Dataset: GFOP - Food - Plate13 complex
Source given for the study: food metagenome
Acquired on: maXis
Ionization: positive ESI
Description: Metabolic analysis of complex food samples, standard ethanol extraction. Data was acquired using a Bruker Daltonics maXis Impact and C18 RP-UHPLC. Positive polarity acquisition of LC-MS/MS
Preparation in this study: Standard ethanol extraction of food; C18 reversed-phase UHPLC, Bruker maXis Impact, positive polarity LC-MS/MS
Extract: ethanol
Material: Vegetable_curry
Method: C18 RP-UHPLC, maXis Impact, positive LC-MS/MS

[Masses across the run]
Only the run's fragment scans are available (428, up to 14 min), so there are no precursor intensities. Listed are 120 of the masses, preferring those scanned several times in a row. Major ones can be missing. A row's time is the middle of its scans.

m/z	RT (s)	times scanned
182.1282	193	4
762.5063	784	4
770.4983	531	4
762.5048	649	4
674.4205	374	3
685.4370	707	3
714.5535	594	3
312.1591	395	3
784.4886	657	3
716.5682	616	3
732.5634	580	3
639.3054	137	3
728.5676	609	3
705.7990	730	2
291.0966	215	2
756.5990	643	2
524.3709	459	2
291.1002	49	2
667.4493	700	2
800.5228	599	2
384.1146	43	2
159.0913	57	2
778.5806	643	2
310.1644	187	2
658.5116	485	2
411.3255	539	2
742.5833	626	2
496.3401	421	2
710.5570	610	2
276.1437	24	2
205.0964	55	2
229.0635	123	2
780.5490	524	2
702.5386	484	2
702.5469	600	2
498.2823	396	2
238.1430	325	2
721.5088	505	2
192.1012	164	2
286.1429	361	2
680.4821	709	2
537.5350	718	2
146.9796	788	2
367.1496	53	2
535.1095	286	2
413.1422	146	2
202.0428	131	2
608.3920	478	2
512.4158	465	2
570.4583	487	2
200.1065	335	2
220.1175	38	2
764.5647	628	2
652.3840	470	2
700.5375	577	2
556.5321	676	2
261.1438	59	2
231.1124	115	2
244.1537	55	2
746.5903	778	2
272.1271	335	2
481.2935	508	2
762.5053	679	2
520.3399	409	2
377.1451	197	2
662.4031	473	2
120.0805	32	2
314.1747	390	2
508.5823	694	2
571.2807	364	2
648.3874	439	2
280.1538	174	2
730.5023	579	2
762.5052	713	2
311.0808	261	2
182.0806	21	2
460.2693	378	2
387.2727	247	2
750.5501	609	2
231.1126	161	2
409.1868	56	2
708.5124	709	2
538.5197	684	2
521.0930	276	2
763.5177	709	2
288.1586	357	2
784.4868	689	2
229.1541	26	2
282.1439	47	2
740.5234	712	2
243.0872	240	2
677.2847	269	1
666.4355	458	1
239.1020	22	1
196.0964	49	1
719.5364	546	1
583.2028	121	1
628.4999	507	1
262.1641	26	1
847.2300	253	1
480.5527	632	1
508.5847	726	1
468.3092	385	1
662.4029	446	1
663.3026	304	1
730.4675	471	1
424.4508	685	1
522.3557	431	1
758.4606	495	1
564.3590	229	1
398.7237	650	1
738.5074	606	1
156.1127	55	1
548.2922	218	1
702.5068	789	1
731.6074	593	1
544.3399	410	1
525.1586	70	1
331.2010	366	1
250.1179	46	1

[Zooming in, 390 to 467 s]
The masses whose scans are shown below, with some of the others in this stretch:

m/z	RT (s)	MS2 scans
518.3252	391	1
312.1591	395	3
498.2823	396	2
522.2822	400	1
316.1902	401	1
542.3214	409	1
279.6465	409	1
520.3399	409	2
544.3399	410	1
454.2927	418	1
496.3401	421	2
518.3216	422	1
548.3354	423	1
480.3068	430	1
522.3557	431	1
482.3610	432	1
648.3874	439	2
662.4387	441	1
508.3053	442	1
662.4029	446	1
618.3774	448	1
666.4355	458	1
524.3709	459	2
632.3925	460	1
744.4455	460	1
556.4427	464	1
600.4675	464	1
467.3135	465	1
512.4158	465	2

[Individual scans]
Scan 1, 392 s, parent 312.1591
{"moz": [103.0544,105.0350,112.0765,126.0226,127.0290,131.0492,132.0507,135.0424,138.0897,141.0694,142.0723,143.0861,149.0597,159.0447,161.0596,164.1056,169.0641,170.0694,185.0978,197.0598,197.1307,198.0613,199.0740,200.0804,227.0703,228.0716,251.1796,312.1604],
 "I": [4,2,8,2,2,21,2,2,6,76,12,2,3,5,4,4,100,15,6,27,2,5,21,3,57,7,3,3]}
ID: Composition C19H22NO3+; not identified further. (p = 1.00).
Assigned peaks: 112.0765: C6H10NO+; 131.0492: C9H7O+ loss of C10H15NO2; 141.0694: C11H9+ loss of C8H13NO3; 159.0447: C10H7O2+ loss of C9H15NO; 169.0641: C12H9O+ loss of C7H13NO2; 197.0598: C13H9O2+ loss of C6H13NO; 199.0740: C13H11O2+ loss of C6H11NO; 227.0703: C14H11O3+ loss of C5H11N; 312.1604: C19H22NO3+ (precursor)

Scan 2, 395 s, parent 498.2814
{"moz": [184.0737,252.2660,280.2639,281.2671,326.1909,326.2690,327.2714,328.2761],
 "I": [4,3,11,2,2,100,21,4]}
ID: Tentatively CCCCCCCCCCCCCCCC(=O)NC(COP(=O)(O)OCC(O)CO)C(=O)O or a related isomer (C22H44NO9P, [M+H]+). (p = 0.66).
Assigned peaks: 280.2639: C18H34NO+; 326.2690: C19H36NO3+ loss of C3H9O6P

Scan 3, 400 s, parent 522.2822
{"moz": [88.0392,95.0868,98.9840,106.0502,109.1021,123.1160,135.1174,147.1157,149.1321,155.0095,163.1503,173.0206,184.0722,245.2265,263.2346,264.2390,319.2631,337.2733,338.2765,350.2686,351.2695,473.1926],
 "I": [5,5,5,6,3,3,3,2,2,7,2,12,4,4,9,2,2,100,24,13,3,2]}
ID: Probably LPS 18:2, C24H44NO9P, as [M+H]+. (p = 0.72).
Assigned peaks: 88.0392: C3H6NO2+; 98.9840: H4O4P+; 106.0502: C3H8NO3+; 155.0095: C3H8O5P+; 173.0206: C3H10O6P+; 184.0722: C5H15NO4P+; 263.2346: C18H31O+; 337.2733: C21H37O3+ loss of C3H8NO6P; 350.2686: C21H36NO3+ loss of C3H9O6P

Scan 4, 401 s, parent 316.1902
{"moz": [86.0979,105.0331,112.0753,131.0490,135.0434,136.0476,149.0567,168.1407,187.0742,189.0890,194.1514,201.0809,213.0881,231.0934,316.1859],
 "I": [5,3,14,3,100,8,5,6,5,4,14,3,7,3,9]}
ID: Tentative composition C19H26NO3+. This spectrum alone may not be enough to confirm it. (p = 0.64).
Ranked candidates for C19H25NO3 [M+H]+: piperettine, O=C(CCCCC=Cc1ccc2c(c1)OCO2)N1CCCCC1, p=34%; none of these, p=66%
Assigned peaks: 112.0753: C6H10NO+; 135.0434: C8H7O2+ loss of C11H19NO; 187.0742: C12H11O2+ loss of C7H15NO

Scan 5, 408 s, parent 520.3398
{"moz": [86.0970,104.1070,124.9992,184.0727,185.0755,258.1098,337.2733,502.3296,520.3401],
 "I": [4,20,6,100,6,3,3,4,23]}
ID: lysophosphatidylcholine; LPC 18:2; C26H50NO7P; [M+H]+.
Assigned peaks: 104.1070: C5H14NO+; 124.9992: C2H6O4P+; 184.0727: C5H15NO4P+; 502.3296: C26H49NO6P+ loss of H2O; 520.3401: C26H51NO7P+ (precursor)

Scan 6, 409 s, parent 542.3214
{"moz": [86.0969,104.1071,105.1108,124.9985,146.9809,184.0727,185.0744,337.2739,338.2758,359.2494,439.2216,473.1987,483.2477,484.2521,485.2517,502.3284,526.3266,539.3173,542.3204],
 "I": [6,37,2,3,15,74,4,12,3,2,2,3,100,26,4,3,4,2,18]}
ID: Appears at about the same time as scan 5, and the two masses fit one molecule, C26H50NO7P, as [M+H]+ there and [M+Na]+ here. Probably LPC 18:2, C26H50NO7P, as [M+Na]+. (p = 0.81).
Assigned peaks: 86.0969: C5H12N+; 104.1071: C5H14NO+; 146.9809: C2H5NaO4P+; 337.2739: C21H37O3+; 483.2477: C23H41NaO7P+ loss of C3H9N; 542.3204: C26H50NNaO7P+ (precursor)

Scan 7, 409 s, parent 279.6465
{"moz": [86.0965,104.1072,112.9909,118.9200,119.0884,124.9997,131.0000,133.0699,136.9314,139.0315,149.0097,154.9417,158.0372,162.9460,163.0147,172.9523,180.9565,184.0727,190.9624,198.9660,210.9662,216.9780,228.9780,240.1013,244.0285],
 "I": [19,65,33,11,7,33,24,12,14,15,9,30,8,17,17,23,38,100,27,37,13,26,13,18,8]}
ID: Formula: undetermined. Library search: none.

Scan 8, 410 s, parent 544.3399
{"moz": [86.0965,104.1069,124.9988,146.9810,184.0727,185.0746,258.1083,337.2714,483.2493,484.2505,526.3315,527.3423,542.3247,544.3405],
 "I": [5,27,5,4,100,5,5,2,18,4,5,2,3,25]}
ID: Probably LPC 20:4, C28H50NO7P, as [M+H]+. (p = 0.87).
Assigned peaks: 86.0965: C5H12N+; 104.1069: C5H14NO+; 124.9988: C2H6O4P+; 184.0727: C5H15NO4P+; 258.1083: C8H21NO6P+; 526.3315: C28H49NO6P+ loss of H2O; 544.3405: C28H51NO7P+ (precursor)

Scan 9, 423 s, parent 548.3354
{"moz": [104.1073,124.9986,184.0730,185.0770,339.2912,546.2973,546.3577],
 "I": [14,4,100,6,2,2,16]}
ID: Tentative composition C27H51NO8P+.
Assigned peaks: 104.1073: C5H14NO+; 184.0730: C5H15NO4P+

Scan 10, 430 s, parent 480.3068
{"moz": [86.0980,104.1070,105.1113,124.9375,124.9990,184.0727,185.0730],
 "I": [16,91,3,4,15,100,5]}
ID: LPC 15:1, C23H46NO7P, [M+H]+; lysophosphatidylcholine by its class-specific fragments.
Assigned peaks: 104.1070: C5H14NO+; 124.9990: C2H6O4P+; 184.0727: C5H15NO4P+

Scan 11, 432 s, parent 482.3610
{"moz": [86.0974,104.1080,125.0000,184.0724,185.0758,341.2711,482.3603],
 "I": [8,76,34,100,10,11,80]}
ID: Probably LPC O-16:0, C24H52NO6P, as [M+H]+. (p = 0.89).
Assigned peaks: 86.0974: C5H12N+; 104.1080: C5H14NO+; 125.0000: C2H6O4P+; 184.0724: C5H15NO4P+; 482.3603: C24H53NO6P+ (precursor)

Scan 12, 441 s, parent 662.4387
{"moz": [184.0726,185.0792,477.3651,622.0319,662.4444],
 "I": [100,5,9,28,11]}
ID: Tentative composition C34H65NO9P+. (p = 0.82).
Assigned peaks: 184.0726: C5H15NO4P+; 185.0792: C9H13O4+; 662.4444: C34H65NO9P+ (precursor)

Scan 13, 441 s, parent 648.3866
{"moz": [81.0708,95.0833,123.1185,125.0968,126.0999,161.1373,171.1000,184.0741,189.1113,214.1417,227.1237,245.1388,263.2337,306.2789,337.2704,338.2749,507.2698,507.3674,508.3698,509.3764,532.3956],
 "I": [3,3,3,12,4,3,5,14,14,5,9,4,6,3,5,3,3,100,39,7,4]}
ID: Precursor loses C2H8NO4P to 507.3674. By mass alone: 125.0968 C8H13O+. Formula: undetermined. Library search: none.

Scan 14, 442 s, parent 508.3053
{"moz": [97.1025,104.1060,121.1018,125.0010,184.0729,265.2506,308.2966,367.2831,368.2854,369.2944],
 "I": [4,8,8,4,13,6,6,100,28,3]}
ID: Composition C24H47NO8P+; not identified further. (p = 1.00).
Assigned peaks: 104.1060: C5H14NO+; 121.1018: C9H13+; 184.0729: C5H15NO4P+; 265.2506: C18H33O+; 308.2966: C20H38NO+; 367.2831: C22H39O4+ loss of C2H8NO4P

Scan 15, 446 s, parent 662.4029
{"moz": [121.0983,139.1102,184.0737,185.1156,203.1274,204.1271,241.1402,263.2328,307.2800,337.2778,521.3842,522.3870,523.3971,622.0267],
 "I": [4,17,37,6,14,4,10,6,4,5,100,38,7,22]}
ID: Composition C33H61NO10P+; not identified further. (p = 0.99).
Assigned peaks: 139.1102: C9H15O+; 184.0737: C5H15NO4P+; 185.1156: C10H17O3+; 203.1274: C10H19O4+; 521.3842: C31H53O6+ loss of C2H8NO4P; 523.3971: C31H55O6+ loss of C2H6NO4P

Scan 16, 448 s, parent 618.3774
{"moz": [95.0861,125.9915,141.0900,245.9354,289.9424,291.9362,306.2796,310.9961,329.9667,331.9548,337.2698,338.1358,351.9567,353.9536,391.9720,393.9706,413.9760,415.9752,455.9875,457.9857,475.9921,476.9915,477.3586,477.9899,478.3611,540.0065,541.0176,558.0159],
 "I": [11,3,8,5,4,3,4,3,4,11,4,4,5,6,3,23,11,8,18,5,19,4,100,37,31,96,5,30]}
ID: Precursor loses C2H8NO4P to 477.3586. By mass alone: 95.0861 C7H11+. Formula: undetermined. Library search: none.

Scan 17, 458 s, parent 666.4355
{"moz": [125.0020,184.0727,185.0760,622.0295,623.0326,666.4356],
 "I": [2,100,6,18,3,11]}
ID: A weak lead: PC 25:1;O2, C33H64NO10P, [M+H]+. (p = 0.82).
Assigned peaks: 184.0727: C5H15NO4P+; 666.4356: C33H65NO10P+ (precursor)

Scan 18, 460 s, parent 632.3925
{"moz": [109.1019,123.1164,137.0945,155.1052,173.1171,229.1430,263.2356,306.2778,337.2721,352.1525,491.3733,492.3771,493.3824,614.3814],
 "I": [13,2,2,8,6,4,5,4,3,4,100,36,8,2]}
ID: Tentative composition C32H59NO9P+.
Assigned peaks: 109.1019: C8H13+; 155.1052: C9H15O2+; 173.1171: C9H17O3+; 263.2356: C18H31O+; 306.2778: C20H36NO+; 491.3733: C30H51O5+ loss of C2H8NO4P

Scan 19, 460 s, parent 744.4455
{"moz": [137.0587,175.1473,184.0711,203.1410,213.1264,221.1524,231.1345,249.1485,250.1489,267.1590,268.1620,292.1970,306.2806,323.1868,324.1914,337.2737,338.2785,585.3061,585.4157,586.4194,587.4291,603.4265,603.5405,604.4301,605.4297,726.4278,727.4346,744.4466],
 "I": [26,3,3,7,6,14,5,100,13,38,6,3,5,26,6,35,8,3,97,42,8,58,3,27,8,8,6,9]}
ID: Precursor loses C2H8NO4P to 603.4265. Tentative formulas, best first: C38H67NO11P+ 0.14. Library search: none.

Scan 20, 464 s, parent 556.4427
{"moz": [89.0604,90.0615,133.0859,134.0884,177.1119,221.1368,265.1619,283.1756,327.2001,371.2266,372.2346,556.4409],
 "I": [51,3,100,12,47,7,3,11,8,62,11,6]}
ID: [M+NH4]+ of C28H58O9; probably Octaethylene glycol monododecyl ether, CCCCCCCCCCCCOCCOCCOCCOCCOCCOCCOCCOCCO or a near isomer. (p = 0.74). Class: Organooxygen compounds.
Assigned peaks: 89.0604: C4H9O2+; 133.0859: C6H13O3+; 177.1119: C8H17O4+; 221.1368: C10H21O5+; 283.1756: C12H27O7+; 327.2001: C14H31O8+; 371.2266: C16H35O9+ loss of C12H27N; 556.4409: C28H62NO9+ (precursor)

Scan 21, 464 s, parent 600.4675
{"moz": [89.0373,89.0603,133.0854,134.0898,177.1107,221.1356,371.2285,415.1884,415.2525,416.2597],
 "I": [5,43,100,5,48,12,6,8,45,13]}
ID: [M+NH4]+ of C30H62O10; probably Polidocanol, CCCCCCCCCCCCOCCOCCOCCOCCOCCOCCOCCOCCOCCO or a near isomer. (p = 0.73). Class: Organooxygen compounds.
Assigned peaks: 89.0373: C7H5+; 89.0603: C4H9O2+; 133.0854: C6H13O3+; 177.1107: C8H17O4+; 371.2285: C16H35O9+; 415.2525: C18H39O10+ loss of C12H27N

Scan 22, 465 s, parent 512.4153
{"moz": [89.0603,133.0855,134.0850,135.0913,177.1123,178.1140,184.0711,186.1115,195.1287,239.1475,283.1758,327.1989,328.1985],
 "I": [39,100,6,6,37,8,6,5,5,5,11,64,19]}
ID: Likely formula C26H54O8 ([M+NH4]+, ion C26H58NO8+). (p = 0.93).
Ranked candidates for C26H54O8 [M+NH4]+: Dodecylheptaglycol, CCCCCCCCCCCCOCCOCCOCCOCCOCCOCCOCCO, p=38%; CCCCCCCCCCC(C)OCCOCCOCCOCCOCCOCCOCCO (in silico), p=4%; CCCCCCCC(CCCC)OCCOCCOCCOCCOCCOCCOCCO, p=4%; none of these, p=54%
Assigned peaks: 89.0603: C4H9O2+; 133.0855: C6H13O3+; 177.1123: C8H17O4+; 186.1115: C9H16NO3+; 239.1475: C10H23O6+; 283.1758: C12H27O7+; 327.1989: C14H31O8+ loss of C12H27N; 328.1985: C13H30NO8+ loss of C13H28

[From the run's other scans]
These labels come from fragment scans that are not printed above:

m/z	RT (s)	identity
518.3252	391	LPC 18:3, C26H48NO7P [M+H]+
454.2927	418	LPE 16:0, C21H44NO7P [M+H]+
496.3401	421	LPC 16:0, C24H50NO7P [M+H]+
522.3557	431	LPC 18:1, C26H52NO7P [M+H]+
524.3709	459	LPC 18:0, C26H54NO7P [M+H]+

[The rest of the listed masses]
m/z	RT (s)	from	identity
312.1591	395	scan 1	C19H22NO3+
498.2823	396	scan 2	tentatively CCCCCCCCCCCCCCCC(=O)NC(COP(=O)(O)OCC(O)CO)C(=O)O or an isomer, C22H44NO9P [M+H]+
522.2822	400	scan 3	likely LPS 18:2, C24H44NO9P [M+H]+
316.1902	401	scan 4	tentatively C19H26NO3+
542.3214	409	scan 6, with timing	probably [M+Na]+ of the molecule that gives 520.3399 (LPC 18:2)
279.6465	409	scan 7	unknown
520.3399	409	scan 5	LPC 18:2, C26H50NO7P [M+H]+
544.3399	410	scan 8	likely LPC 20:4, C28H50NO7P [M+H]+
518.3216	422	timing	probably [M+Na]+ of the molecule that gives 496.3401 (LPC 16:0)
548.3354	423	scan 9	tentatively C27H51NO8P+
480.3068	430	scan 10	LPC 15:1, C23H46NO7P [M+H]+
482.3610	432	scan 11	likely LPC O-16:0, C24H52NO6P [M+H]+
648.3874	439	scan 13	unknown
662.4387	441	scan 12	tentatively C34H65NO9P+
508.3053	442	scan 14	C24H47NO8P+
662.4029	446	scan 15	C33H61NO10P+
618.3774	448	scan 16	unknown
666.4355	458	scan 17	tentatively PC 25:1;O2, C33H64NO10P [M+H]+
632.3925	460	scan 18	tentatively C32H59NO9P+
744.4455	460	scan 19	unknown
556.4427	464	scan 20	likely Octaethylene glycol monododecyl ether or an isomer, C28H58O9 [M+NH4]+, usually a lab contaminant
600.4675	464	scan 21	likely Polidocanol or an isomer, C30H62O10 [M+NH4]+, usually a lab contaminant
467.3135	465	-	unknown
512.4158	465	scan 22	probably C26H54O8 [M+NH4]+

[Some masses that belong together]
- At 409 s, 2 masses probably come from one molecule, LPC 18:2 (C26H50NO7P): 520.3399 [M+H]+ and 542.3214 [M+Na]+.
- At 421 s, 2 masses probably come from one molecule, LPC 16:0 (C24H50NO7P): 496.3401 [M+H]+ and 518.3216 [M+Na]+.